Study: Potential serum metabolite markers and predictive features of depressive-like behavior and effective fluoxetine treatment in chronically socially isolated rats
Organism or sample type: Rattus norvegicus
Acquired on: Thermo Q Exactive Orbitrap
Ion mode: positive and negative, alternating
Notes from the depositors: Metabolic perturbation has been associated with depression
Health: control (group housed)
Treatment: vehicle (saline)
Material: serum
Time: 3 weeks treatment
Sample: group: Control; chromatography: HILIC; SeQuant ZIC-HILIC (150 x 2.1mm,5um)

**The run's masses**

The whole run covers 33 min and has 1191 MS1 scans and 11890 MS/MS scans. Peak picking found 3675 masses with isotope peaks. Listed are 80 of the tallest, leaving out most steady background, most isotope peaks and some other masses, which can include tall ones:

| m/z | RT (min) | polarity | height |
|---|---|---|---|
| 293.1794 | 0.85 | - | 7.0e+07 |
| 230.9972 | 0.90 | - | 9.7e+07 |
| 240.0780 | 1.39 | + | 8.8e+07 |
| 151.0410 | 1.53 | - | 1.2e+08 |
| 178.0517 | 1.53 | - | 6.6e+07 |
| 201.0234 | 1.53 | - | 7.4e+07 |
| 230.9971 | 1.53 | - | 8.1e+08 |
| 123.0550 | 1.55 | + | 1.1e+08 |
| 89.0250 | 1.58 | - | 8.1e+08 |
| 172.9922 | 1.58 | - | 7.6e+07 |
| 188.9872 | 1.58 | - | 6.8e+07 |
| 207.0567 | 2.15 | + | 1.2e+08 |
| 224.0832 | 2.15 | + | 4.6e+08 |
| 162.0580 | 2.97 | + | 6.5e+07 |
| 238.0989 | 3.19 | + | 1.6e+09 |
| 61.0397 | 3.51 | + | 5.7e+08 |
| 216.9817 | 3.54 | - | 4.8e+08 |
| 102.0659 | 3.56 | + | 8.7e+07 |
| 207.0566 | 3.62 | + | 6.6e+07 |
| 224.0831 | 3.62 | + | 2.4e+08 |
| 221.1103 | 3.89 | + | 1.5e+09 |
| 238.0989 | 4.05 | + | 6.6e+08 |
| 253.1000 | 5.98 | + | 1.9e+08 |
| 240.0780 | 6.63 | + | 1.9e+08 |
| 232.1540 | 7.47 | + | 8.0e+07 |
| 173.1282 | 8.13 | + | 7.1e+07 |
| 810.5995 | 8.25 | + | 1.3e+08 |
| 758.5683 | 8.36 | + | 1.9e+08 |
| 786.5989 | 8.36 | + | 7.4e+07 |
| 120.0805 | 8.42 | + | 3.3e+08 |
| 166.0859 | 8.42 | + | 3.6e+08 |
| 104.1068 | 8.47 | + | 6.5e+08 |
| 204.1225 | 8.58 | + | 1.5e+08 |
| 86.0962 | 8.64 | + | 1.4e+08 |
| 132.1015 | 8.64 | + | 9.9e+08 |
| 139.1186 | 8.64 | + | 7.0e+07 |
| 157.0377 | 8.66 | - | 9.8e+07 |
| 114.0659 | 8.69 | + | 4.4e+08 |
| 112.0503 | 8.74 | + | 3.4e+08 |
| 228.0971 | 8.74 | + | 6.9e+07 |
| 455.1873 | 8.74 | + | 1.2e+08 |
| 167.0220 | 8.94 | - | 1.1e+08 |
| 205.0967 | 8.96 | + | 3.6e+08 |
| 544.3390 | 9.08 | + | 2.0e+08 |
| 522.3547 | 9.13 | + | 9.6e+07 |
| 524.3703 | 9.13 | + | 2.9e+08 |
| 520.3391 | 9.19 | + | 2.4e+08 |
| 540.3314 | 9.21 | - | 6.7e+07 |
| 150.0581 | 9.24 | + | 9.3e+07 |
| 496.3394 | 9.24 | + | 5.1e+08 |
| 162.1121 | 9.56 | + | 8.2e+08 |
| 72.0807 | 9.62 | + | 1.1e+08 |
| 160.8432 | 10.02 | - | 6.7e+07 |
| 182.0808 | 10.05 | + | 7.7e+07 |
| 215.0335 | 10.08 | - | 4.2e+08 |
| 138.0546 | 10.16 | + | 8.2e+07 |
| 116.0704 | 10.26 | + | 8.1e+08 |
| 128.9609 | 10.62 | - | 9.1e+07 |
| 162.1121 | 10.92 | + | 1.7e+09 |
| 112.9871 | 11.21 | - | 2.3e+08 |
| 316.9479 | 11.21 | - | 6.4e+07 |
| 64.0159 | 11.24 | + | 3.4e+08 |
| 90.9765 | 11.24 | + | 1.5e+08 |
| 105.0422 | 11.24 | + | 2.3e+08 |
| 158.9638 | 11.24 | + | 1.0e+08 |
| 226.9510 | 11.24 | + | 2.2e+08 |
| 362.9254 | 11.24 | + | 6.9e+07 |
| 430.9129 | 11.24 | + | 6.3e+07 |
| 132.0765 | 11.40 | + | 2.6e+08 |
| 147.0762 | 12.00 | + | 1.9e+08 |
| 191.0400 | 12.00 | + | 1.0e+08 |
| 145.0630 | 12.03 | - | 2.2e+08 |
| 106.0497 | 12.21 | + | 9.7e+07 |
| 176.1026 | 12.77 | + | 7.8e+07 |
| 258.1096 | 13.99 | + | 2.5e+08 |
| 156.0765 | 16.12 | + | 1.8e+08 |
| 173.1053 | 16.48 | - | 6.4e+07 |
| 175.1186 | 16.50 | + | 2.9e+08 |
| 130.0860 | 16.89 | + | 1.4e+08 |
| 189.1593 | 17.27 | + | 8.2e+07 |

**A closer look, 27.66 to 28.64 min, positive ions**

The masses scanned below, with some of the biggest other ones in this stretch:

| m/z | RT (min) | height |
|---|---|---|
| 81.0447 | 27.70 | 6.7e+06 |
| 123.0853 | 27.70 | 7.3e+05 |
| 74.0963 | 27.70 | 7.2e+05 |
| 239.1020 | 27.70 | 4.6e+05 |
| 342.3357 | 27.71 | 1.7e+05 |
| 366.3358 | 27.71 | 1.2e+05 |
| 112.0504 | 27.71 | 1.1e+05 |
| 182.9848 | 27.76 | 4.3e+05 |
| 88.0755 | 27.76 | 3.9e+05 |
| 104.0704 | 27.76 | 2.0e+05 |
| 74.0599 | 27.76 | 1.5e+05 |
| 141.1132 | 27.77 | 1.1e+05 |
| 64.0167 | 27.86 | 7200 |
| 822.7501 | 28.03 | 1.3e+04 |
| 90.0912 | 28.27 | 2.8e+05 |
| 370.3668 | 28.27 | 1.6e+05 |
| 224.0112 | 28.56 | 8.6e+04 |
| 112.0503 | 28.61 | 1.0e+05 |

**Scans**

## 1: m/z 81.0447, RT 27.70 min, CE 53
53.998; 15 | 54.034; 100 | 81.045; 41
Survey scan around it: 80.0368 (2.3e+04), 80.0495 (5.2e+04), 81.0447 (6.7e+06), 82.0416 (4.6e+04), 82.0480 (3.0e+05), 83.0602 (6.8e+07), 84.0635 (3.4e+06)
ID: C4H5N2+; most likely C4H4N2 as [M+H]+. No structure assigned. (p = 0.71).
Candidates for C4H4N2 [M+H]+, with the chance of each: Pyrimidine, c1cncnc1: 37%; Pyrazine, c1cnccn1: 17%; Pyridazine, c1ccnnc1: 5%; not listed: 41%
Fragment ions: m/z 54.034 C3H4N+ loss of HCN; m/z 81.045 C4H5N2+ precursor

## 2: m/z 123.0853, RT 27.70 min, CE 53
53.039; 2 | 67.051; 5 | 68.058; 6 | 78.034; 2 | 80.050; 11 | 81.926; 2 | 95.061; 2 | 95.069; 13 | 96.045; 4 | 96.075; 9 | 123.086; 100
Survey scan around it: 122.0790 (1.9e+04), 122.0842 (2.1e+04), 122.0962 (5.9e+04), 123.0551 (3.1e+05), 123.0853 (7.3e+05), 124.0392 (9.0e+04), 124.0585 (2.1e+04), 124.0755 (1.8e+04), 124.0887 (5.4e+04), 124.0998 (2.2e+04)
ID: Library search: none. Formula: undetermined. Losses from the precursor: HCN to 96.075.

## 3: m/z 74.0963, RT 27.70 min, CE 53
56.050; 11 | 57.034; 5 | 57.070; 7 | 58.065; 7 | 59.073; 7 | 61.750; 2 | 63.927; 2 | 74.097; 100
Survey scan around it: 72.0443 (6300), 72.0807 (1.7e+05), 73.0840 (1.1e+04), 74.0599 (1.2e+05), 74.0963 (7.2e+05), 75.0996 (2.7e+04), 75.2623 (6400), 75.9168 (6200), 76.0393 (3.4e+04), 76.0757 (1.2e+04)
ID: Ion formula C4H12N+; adduct and structure open. (p = 1.00). Likely class: Organonitrogen compounds.
Fragment ions: m/z 57.070 C4H9+ loss of NH3; m/z 58.065 C3H8N+ loss of CH4; m/z 74.097 C4H12N+ precursor

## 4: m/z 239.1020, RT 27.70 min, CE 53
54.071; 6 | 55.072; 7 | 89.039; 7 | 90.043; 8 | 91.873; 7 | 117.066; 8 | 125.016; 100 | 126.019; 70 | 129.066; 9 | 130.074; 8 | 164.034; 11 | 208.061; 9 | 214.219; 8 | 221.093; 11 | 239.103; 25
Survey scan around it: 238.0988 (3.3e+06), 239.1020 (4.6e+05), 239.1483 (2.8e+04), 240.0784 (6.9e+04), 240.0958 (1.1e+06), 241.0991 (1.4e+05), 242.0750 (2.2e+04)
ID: Ion formula C13H17ClNO+; adduct and structure open. The selected precursor is its M+1 isotope peak. (p = 0.98)

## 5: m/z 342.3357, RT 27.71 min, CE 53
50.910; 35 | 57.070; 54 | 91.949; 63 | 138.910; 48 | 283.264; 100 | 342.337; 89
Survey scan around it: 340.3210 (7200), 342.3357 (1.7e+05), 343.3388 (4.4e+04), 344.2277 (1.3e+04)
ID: Ion formula probably C21H44NO2+. (p = 0.88).
Fragment ions: m/z 57.070 C4H9+; m/z 283.264 C18H35O2+ loss of C3H9N; m/z 342.337 C21H44NO2+ precursor

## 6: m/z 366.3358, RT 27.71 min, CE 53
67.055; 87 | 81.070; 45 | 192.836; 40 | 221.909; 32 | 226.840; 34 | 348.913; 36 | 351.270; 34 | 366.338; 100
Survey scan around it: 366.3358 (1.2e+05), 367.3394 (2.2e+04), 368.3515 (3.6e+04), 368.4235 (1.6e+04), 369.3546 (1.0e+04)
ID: Ion formula probably C23H44NO2+.

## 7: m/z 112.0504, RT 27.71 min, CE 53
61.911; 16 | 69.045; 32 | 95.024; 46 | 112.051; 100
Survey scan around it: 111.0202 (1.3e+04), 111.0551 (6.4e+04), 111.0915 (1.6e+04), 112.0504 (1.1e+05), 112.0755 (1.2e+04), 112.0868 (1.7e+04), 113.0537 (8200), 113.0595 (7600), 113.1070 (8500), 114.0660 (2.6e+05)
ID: C4H6N3O+; most likely C4H5N3O as [M+H]+. No structure assigned. (p = 0.80).
Candidates for C4H5N3O [M+H]+, with the chance of each: Cytosine, N=c1ccnc(O)[nH]1: 41%; Imexon, NC1=NC(=O)N2CC12: 17%; 2-aminoimidazole-2-carbaldehyde, NC1(C=O)N=CC=N1: 5%; not listed: 37%
Fragment ions: m/z 69.045 C3H5N2+ loss of HNCO; m/z 95.024 C4H3N2O+ loss of NH3; m/z 112.051 C4H6N3O+ precursor

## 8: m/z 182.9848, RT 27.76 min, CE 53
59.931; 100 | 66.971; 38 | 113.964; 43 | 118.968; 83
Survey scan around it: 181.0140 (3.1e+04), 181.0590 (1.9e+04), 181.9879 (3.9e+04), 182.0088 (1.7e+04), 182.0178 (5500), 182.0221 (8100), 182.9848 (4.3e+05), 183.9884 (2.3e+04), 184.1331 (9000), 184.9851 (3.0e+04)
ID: Reads as inorganic or metal-containing ion. (p = 0.65)

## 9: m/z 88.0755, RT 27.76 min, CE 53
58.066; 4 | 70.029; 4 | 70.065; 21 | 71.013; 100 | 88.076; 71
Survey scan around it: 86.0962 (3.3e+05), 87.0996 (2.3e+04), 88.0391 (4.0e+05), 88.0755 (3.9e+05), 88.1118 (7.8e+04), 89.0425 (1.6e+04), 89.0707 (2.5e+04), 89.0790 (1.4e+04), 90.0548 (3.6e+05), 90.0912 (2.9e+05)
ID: C4H10NO+; most likely C4H9NO as [M+H]+. No structure assigned. The spectrum may be mixed.

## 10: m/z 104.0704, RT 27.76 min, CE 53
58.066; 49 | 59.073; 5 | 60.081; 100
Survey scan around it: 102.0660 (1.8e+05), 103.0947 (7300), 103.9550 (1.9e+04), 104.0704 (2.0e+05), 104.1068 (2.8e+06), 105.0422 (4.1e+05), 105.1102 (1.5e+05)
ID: C4H10NO2+; most likely C4H9NO2 as [M+H]+. No structure assigned. (p = 0.74) The spectrum may be mixed.
Fragment ions: m/z 58.066 C3H8N+ loss of CH2O2; m/z 60.081 C3H10N+ loss of CO2

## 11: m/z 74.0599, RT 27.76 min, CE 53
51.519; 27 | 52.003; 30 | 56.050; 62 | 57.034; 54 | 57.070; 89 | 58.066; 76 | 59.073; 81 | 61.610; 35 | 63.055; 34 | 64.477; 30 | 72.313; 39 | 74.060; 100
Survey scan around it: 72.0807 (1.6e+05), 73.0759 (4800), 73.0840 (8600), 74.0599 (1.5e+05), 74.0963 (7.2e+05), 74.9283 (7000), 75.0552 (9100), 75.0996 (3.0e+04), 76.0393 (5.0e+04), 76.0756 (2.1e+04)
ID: Ion formula C3H8NO+; adduct and structure open. This scan alone may not settle the call. The spectrum may be mixed.

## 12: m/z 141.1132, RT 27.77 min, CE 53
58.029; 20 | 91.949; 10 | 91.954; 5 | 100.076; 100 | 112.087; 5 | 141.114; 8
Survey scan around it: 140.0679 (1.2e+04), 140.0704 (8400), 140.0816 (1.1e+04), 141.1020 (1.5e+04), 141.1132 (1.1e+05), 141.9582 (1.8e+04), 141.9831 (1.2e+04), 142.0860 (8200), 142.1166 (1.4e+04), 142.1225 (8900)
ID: Ion formula probably C6H13N4+. This scan alone may not settle the call. Much of the strong signal is not assigned to this ion.

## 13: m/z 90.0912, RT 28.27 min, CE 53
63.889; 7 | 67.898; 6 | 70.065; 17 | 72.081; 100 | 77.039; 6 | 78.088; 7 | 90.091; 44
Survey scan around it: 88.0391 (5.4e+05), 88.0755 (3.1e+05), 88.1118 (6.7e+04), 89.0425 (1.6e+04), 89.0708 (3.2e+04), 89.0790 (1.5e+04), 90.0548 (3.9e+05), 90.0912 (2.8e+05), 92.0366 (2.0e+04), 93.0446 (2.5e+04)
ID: C4H12NO+; most likely C4H11NO as [M+H]+. No structure assigned. (p = 0.96). Likely class: Organonitrogen compounds.
Candidates for C4H11NO [M+H]+, with the chance of each: Dimethylethanolamine, CN(C)CCO: 50%; 2-(ethylamino)ethanol, CCNCCO: 9%; not listed: 41%
Fragment ions: m/z 72.081 C4H10N+ loss of H2O; m/z 90.091 C4H12NO+ precursor

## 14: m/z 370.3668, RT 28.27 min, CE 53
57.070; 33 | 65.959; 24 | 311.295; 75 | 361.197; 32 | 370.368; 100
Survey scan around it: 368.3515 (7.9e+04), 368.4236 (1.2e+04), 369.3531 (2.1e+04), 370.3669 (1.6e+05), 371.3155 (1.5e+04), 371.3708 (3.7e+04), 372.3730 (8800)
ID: Ion formula C23H48NO2+; adduct and structure open. (p = 0.94).
Fragment ions: m/z 57.070 C4H9+; m/z 311.295 C20H39O2+ loss of C3H9N; m/z 370.368 C23H48NO2+ precursor

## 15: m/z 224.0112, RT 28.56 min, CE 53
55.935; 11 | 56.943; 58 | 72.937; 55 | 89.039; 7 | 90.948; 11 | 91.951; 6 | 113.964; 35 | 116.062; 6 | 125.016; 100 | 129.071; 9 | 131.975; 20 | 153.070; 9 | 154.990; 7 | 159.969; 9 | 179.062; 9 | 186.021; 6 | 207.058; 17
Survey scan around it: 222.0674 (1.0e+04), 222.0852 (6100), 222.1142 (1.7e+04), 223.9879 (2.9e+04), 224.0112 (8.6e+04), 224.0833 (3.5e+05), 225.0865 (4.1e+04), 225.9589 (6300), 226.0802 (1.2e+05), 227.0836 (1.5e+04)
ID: Likely iron adduct ion: FeC7H10N3O2+. (p = 0.87) The spectrum may be mixed.

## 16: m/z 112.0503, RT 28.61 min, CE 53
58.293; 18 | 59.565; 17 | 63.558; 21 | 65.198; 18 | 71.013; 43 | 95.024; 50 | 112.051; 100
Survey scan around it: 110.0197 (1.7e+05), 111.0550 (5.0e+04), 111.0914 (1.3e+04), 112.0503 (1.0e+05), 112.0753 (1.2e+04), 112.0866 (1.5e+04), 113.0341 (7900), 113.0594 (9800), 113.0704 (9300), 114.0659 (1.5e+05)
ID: Ion formula C4H6N3O+; adduct and structure open. This scan alone may not settle the call.

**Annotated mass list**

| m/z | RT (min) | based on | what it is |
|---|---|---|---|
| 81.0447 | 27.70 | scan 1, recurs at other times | probably C4H4N2 [M+H]+ (perhaps background, or a peak's tail) |
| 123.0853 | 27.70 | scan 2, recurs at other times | unassigned (perhaps background, or a peak's tail) |
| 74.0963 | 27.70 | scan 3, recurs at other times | C4H12N+ (perhaps background, or a peak's tail) |
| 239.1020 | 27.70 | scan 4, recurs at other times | perhaps an isotope peak of C13H17ClNO+ (perhaps background, or a peak's tail) |
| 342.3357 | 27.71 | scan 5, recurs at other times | tentatively C21H44NO2+ (perhaps background, or a peak's tail) |
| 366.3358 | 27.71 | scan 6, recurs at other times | tentatively C23H44NO2+ (perhaps background, or a peak's tail) |
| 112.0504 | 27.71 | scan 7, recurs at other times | probably C4H5N3O [M+H]+ (perhaps background, or a peak's tail) |
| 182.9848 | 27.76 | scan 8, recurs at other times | probably an inorganic or metal-containing ion (perhaps background, or a peak's tail) |
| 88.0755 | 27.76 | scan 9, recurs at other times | probably C4H9NO [M+H]+ (the spectrum may be mixed) (perhaps background, or a peak's tail) |
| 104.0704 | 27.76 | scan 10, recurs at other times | probably C4H9NO2 [M+H]+ (the spectrum may be mixed) (perhaps background, or a peak's tail) |
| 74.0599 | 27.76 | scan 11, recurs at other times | probably C3H8NO+ (the spectrum may be mixed) (perhaps background, or a peak's tail) |
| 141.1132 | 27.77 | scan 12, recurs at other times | tentatively C6H13N4+ (the spectrum may be mixed) (perhaps background, or a peak's tail) |
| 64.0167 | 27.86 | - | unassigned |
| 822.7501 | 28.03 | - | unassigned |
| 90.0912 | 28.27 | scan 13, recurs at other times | probably C4H11NO [M+H]+ (perhaps background, or a peak's tail) |
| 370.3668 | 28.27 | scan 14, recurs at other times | C23H48NO2+ (perhaps background, or a peak's tail) |
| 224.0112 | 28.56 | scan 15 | probably an iron adduct ion |
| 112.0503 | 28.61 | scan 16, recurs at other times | probably C4H6N3O+ (perhaps background, or a peak's tail) |